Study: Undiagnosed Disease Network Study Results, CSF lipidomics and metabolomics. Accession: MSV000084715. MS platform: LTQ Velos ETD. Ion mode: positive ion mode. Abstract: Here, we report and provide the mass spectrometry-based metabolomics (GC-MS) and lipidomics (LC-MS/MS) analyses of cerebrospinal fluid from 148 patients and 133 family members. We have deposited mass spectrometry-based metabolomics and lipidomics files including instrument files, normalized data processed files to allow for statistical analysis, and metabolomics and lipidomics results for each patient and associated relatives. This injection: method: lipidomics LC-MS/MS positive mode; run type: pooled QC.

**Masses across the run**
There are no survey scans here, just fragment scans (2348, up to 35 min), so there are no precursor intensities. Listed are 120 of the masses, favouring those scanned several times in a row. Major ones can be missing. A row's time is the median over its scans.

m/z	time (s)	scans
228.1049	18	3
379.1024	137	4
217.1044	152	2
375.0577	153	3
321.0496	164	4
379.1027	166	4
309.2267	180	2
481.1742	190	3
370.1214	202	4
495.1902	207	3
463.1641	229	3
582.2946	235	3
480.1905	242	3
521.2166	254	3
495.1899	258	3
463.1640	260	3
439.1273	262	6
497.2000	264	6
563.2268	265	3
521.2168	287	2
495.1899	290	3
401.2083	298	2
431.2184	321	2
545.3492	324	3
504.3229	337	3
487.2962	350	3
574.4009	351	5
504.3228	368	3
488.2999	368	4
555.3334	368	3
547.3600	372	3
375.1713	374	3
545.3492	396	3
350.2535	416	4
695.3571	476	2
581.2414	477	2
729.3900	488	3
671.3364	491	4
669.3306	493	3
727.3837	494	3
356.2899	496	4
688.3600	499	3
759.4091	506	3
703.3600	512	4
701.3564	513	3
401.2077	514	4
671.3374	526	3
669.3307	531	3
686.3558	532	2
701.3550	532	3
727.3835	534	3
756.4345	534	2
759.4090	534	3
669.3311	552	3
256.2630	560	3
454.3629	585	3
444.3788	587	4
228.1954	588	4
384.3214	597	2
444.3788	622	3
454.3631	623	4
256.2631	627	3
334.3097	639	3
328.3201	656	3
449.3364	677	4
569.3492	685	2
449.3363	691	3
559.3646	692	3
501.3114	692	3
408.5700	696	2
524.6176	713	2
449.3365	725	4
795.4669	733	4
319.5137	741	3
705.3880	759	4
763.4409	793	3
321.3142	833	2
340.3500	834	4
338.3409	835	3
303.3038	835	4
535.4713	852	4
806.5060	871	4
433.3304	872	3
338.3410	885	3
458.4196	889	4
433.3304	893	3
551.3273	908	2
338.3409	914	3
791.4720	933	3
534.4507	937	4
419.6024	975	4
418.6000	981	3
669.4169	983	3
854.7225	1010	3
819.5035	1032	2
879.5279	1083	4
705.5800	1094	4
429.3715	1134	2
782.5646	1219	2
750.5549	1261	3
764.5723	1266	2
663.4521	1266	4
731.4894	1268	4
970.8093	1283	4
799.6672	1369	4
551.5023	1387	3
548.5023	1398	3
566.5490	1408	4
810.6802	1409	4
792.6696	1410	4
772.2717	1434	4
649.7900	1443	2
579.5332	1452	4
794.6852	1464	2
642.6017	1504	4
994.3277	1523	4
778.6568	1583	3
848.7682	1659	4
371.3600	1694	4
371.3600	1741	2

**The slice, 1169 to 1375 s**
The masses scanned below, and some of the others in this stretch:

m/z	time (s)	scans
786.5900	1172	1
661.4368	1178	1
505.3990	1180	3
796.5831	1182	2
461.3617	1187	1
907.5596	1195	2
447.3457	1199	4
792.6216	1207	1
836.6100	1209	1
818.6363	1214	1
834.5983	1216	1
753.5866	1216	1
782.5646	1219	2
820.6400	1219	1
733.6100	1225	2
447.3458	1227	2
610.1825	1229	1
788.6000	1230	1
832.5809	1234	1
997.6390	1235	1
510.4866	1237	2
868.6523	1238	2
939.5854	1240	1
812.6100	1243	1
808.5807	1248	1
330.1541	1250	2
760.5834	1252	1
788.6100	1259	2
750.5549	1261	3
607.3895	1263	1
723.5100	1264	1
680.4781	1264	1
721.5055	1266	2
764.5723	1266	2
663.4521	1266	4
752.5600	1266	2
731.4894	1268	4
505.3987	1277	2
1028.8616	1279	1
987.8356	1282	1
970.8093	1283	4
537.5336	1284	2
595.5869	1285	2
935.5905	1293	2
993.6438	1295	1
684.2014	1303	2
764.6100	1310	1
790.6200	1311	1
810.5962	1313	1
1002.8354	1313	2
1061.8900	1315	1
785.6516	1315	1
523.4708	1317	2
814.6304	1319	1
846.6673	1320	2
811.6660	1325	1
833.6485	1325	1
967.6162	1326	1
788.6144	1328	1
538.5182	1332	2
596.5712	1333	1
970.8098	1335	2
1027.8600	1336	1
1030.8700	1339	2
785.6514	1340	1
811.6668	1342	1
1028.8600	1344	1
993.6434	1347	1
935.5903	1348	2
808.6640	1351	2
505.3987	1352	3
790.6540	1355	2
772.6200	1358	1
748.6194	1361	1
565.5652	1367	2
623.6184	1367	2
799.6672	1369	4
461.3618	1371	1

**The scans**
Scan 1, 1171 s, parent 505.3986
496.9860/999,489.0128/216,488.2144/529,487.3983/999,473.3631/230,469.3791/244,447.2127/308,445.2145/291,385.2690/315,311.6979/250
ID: Ion formula probably C30H53N2O4+. A better scan would help confirm this. Much of the strong signal is not assigned to this ion.

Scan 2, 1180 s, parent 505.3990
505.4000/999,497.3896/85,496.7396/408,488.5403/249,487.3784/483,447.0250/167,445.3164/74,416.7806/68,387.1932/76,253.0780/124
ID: Ion formula probably C30H53N2O4+. A better scan would help confirm this.

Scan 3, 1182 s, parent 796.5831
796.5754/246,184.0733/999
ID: Ion C45H83NO8P+, likely [M+H]+ of C45H82NO8P; structure open. Confidence 0.94. Likely class: Glycerophospholipids.
Peak formulas, by exact mass: 184.0733: C5H15NO4P+ | 796.5754: precursor

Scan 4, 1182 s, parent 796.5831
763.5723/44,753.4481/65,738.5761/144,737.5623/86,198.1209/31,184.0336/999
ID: Composition C45H83NO8P+; not identified further. A better scan would help confirm this.

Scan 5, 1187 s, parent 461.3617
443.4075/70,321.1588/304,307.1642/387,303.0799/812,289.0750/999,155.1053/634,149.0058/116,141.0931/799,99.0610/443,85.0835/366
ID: Composition C29H49O4+; not identified further. A better scan would help confirm this. Much of the strong signal is not assigned to this ion.

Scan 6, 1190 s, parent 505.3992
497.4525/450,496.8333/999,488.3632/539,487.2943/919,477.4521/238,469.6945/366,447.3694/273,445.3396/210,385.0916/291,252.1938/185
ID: Ion formula probably C30H53N2O4+. A better scan would help confirm this. Much of the strong signal is not assigned to this ion.

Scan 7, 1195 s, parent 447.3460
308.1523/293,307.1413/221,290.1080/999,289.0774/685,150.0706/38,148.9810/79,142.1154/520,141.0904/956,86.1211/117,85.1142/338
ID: Ion formula probably C28H47O4+. Much of the strong signal is not assigned to this ion.

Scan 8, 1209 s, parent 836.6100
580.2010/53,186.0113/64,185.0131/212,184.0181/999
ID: Ion formula probably C44H86NO13+. A better scan would help confirm this. Much of the strong signal is not assigned to this ion.

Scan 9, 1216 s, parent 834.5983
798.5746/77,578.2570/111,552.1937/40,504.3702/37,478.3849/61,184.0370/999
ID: A weak lead: PC 40:6, C48H84NO8P, [M+H]+. A better scan would help confirm this. Confidence 0.66.
Peak formulas, by exact mass: 184.0370: C4H11NO5P+

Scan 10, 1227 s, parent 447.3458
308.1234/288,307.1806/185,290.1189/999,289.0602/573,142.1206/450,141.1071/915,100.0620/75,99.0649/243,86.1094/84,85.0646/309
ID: Ion formula probably C28H47O4+. Much of the strong signal is not assigned to this ion.

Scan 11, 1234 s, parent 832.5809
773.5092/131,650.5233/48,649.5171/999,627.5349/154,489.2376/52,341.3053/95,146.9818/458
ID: A weak lead: PC 38:4, C46H84NO8P, [M+Na]+. Confidence 0.50.
Peak formulas, by exact mass: 146.9818: C2H5NaO4P+ | 341.3053: C21H41O3+ | 489.2376: C25H39NaO6P+ | 627.5349: C41H71O4+ | 773.5092: C43H75NaO8P+ (loss of C3H9N)

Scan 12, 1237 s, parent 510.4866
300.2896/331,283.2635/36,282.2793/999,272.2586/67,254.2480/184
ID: Ion C32H64NO3+, likely [M+H]+ of C32H63NO3; structure open. Confidence 0.98. Likely class: Fatty Acyls.
Chance of each structure for C32H63NO3 [M+H]+: 2-(hexadecanoylamino)ethyl tetradecanoate, CCCCCCCCCCCCCCCC(=O)NCCOC(=O)CCCCCCCCCCCCC, p=24% | N-(2-hydroxyethyl)-N-tetradecanoylhexadecanamide, CCCCCCCCCCCCCCCC(=O)N(CCO)C(=O)CCCCCCCCCCCCC, p=6% | CCCCCCCCCCCCCCCC(=O)OCCNC(=O)CCCCCCCCCCCCC (in silico), p=3% | other, p=67%
Peak formulas, by exact mass: 254.2480: C16H32NO+ | 272.2586: C16H34NO2+ | 282.2793: C18H36NO+ | 300.2896: C18H38NO2+

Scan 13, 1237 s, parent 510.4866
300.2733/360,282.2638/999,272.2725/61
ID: Ion formula probably C32H64NO3+. A better scan would help confirm this. Much of the strong signal is not assigned to this ion.

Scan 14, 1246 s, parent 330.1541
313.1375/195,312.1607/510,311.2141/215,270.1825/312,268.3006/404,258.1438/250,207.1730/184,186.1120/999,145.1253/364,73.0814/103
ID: Ion formula probably C15H24NO7+.

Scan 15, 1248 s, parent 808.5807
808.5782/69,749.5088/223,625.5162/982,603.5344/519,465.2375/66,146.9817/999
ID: Ion formula probably C44H84NNaO8P+. Confidence 0.64. Likely class: Glycerophospholipids.
Peak formulas, by exact mass: 146.9817: C2H5NaO4P+ | 465.2375: C23H39NaO6P+ | 603.5344: C39H71O4+ | 749.5088: C41H75NaO8P+ (loss of C3H9N) | 808.5782: precursor

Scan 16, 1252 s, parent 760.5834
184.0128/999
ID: Composition C42H83NO8P+; not identified further. Confidence 1.00. Likely class: Glycerophospholipids.

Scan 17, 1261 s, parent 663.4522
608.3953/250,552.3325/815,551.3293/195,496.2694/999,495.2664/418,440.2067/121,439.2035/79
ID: [M+H]+ of C42H63O4P; best candidate, uncertain: Tris(2,4-di-tert-butylphenyl)phosphate, CC(C)(C)c1ccc(OP(=O)(Oc2ccc(C(C)(C)C)cc2C(C)(C)C)Oc2ccc(C(C)(C)C)cc2C(C)(C)C)c(C(C)(C)C)c1.

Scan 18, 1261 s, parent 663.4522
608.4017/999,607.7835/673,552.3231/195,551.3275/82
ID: Ion formula probably C42H64O4P+. A better scan would help confirm this.

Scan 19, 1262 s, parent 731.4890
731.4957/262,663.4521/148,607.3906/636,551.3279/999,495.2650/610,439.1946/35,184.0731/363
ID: Candidate ion formulas, none certain: C45H68N2O4P+ 0.08. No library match.

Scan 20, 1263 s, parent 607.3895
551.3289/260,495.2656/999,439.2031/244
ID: Ion C38H56O4P+, likely [M+H]+ of C38H55O4P; structure open. Confidence 0.88.
Chance of each structure for C38H55O4P [M+H]+: CC(C)(C)c1ccc(OP(=O)(Oc2ccc(C(C)(C)C)cc2C(C)(C)C)Oc2ccc(C(C)(C)C)cc2C(C)(C)C)cc1 (in silico), p=16% | (2-tert-butylphenyl) bis(2,4-ditert-butylphenyl) phosphate, CC(C)(C)c1ccc(OP(=O)(Oc2ccccc2C(C)(C)C)Oc2ccc(C(C)(C)C)cc2C(C)(C)C)c(C(C)(C)C)c1, p=4% | other, p=80%
Peak formulas, by exact mass: 439.2031: C26H32O4P+ | 495.2656: C30H40O4P+ | 551.3289: C34H48O4P+ (loss of C4H8)

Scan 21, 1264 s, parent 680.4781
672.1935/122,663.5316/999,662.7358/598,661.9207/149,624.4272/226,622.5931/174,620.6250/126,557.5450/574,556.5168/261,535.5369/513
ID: Ion formula probably C42H67NO4P+. This ion alone may not settle the call. Much of the strong signal is not assigned to this ion.

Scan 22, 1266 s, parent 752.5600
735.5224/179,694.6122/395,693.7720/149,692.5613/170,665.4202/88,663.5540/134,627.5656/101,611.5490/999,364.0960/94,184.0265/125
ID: Ion formula probably C43H79NO7P+. A better scan would help confirm this.

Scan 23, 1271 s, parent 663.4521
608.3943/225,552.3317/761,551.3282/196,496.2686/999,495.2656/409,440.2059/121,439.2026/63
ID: [M+H]+ of C42H63O4P; best candidate, uncertain: Tris(2,4-di-tert-butylphenyl)phosphate, CC(C)(C)c1ccc(OP(=O)(Oc2ccc(C(C)(C)C)cc2C(C)(C)C)Oc2ccc(C(C)(C)C)cc2C(C)(C)C)c(C(C)(C)C)c1.

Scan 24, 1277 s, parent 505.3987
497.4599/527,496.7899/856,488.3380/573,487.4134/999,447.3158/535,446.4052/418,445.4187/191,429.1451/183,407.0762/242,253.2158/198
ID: Ion formula probably C30H53N2O4+. A better scan would help confirm this.

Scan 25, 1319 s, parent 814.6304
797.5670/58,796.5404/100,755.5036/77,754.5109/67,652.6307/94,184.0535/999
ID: Ion formula probably C46H89NO8P+. A better scan would help confirm this.

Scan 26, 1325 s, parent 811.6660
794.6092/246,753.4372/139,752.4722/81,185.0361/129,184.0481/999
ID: Ion formula probably C47H92N2O6P+. A better scan would help confirm this.

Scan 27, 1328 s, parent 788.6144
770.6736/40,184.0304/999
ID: Ion C44H87NO8P+, likely [M+H]+ of C44H86NO8P; structure open. Confidence 0.79. Likely class: Glycerophospholipids.

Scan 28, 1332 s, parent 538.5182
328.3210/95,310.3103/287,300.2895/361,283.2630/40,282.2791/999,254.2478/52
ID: Ion C34H68NO3+, likely [M+H]+ of C34H67NO3; structure open. Confidence 0.98.
Chance of each structure for C34H67NO3 [M+H]+: 2-(hexadecanoylamino)ethyl hexadecanoate, CCCCCCCCCCCCCCCC(=O)NCCOC(=O)CCCCCCCCCCCCCCC, p=25% | N-hexadecanoyl-N-(2-hydroxyethyl)hexadecanamide, CCCCCCCCCCCCCCCC(=O)N(CCO)C(=O)CCCCCCCCCCCCCCC, p=6% | other, p=69%
Peak formulas, by exact mass: 254.2478: C16H32NO+ | 282.2791: C18H36NO+ | 283.2630: C18H35O2+ | 300.2895: C18H38NO2+ | 310.3103: C20H40NO+ | 328.3210: C20H42NO2+

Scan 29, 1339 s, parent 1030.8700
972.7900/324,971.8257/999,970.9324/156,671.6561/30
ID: Ion formula probably C67H114NO6+. The selected precursor is its M+2 isotope peak.

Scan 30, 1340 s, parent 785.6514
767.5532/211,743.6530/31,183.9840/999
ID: Ion formula probably C45H90N2O6P+. A better scan would help confirm this. Much of the strong signal is not assigned to this ion.

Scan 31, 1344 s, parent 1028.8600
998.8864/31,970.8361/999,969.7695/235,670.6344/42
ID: Ion formula probably C67H114NO6+.
Peak formulas, by exact mass: 670.6344: C41H84NO5+ | 970.8361: C65H110O5+•

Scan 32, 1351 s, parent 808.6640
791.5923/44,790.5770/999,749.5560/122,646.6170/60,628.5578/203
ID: Ion formula probably C48H90NO8+. Much of the strong signal is not assigned to this ion.

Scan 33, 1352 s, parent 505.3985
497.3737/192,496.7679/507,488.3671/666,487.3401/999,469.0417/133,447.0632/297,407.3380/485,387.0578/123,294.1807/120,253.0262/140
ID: Ion formula probably C30H53N2O4+. A better scan would help confirm this.

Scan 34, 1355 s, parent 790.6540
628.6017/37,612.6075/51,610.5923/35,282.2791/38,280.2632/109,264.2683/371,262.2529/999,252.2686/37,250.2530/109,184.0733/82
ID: A weak lead: HexCer 42:3;O2, C48H89NO8, [M+H-H2O]+. Confidence 0.57.
Peak formulas, by exact mass: 250.2530: C17H32N+ | 262.2529: C18H32N+ | 264.2683: C18H34N+ | 280.2632: C18H34NO+ | 612.6075: C42H78NO+

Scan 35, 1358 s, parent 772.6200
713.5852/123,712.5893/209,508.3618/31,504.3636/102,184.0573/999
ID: Ion formula probably C44H87NO7P+. A better scan would help confirm this.

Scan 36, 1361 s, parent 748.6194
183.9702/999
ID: Ion formula probably C42H87NO7P+. A better scan would help confirm this. Much of the strong signal is not assigned to this ion.

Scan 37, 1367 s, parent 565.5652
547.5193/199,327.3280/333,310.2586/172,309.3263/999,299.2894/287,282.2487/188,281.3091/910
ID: Composition C36H73N2O2+; not identified further. A better scan would help confirm this.

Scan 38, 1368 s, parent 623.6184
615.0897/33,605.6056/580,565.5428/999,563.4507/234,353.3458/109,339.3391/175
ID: Likely inorganic or metal-containing ion. Confidence 0.80.

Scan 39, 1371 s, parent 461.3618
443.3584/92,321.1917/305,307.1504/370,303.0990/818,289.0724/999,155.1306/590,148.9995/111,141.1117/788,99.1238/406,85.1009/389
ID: Composition C29H49O4+; not identified further. A better scan would help confirm this. Much of the strong signal is not assigned to this ion.

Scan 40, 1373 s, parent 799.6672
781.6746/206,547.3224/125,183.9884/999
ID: Composition C46H92N2O6P+; not identified further. A better scan would help confirm this.

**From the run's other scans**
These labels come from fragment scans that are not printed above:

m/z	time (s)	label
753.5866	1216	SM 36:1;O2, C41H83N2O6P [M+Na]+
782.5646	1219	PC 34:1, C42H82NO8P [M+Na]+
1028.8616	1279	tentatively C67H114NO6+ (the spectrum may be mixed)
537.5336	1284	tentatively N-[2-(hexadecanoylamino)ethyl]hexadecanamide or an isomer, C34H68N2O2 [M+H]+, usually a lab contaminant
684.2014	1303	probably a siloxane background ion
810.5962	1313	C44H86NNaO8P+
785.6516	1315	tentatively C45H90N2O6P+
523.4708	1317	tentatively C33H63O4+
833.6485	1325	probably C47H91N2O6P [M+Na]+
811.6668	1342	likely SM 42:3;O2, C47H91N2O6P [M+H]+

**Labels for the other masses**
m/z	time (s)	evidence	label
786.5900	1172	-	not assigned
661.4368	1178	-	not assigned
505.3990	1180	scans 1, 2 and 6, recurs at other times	tentatively C30H53N2O4+ (the spectrum may be mixed) (perhaps background, or a peak's tail)
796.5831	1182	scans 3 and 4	probably C45H82NO8P [M+H]+
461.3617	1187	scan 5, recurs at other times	probably C29H49O4+ (the spectrum may be mixed) (perhaps background, or a peak's tail)
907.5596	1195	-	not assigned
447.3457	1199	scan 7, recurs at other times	tentatively C28H47O4+ (the spectrum may be mixed) (perhaps background, or a peak's tail)
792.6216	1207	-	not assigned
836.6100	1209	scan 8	tentatively C44H86NO13+ (the spectrum may be mixed)
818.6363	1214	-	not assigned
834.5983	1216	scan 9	tentatively PC 40:6, C48H84NO8P [M+H]+
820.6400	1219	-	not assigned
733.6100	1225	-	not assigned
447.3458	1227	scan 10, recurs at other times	tentatively C28H47O4+ (the spectrum may be mixed) (perhaps background, or a peak's tail)
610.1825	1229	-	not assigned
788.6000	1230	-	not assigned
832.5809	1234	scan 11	tentatively PC 38:4, C46H84NO8P [M+Na]+
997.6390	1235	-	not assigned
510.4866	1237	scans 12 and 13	probably C32H63NO3 [M+H]+
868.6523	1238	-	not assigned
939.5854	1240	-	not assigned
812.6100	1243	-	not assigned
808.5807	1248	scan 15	tentatively C44H84NNaO8P+
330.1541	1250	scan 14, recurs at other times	tentatively C15H24NO7+ (perhaps background, or a peak's tail)
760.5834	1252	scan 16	C42H83NO8P+
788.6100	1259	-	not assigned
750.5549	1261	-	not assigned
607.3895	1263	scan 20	probably C38H55O4P [M+H]+
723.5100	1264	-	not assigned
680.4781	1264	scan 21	tentatively C42H67NO4P+ (the spectrum may be mixed)
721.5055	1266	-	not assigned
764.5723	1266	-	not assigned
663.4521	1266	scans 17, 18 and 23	tentatively Tris(2,4-di-tert-butylphenyl)phosphate, C42H63O4P [M+H]+, usually a lab contaminant
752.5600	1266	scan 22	tentatively C43H79NO7P+
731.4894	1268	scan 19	not assigned
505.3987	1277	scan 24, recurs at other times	tentatively C30H53N2O4+ (perhaps background, or a peak's tail)
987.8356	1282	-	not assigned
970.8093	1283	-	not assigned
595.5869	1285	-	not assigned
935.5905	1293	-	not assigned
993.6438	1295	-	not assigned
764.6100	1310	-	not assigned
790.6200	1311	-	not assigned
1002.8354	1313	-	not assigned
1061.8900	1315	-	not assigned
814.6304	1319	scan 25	tentatively C46H89NO8P+
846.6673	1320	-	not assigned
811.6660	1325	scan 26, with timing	probably [M+H]+ of the molecule that gives 833.6485 (C47H91N2O6P)
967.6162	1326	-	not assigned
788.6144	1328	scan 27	probably C44H86NO8P [M+H]+
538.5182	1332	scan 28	probably C34H67NO3 [M+H]+
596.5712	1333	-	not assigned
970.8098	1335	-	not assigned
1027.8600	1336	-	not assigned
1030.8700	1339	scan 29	perhaps an isotope peak of C67H114NO6+
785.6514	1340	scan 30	tentatively C45H90N2O6P+ (the spectrum may be mixed)
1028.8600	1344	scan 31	tentatively C67H114NO6+
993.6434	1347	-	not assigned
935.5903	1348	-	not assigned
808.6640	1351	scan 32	tentatively C48H90NO8+ (the spectrum may be mixed)
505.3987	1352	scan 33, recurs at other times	tentatively C30H53N2O4+ (perhaps background, or a peak's tail)
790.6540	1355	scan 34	tentatively HexCer 42:3;O2, C48H89NO8 [M+H-H2O]+
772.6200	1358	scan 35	tentatively C44H87NO7P+
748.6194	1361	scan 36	tentatively C42H87NO7P+ (the spectrum may be mixed)
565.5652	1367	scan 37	probably C36H73N2O2+
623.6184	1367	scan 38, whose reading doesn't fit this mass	not assigned
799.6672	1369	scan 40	probably C46H92N2O6P+
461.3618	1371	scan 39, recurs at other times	probably C29H49O4+ (the spectrum may be mixed) (perhaps background, or a peak's tail)

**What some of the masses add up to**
- At 1325 s, 2 masses probably come from one molecule, C47H91N2O6P: 833.6485 [M+Na]+ and 811.6660 [M+H]+.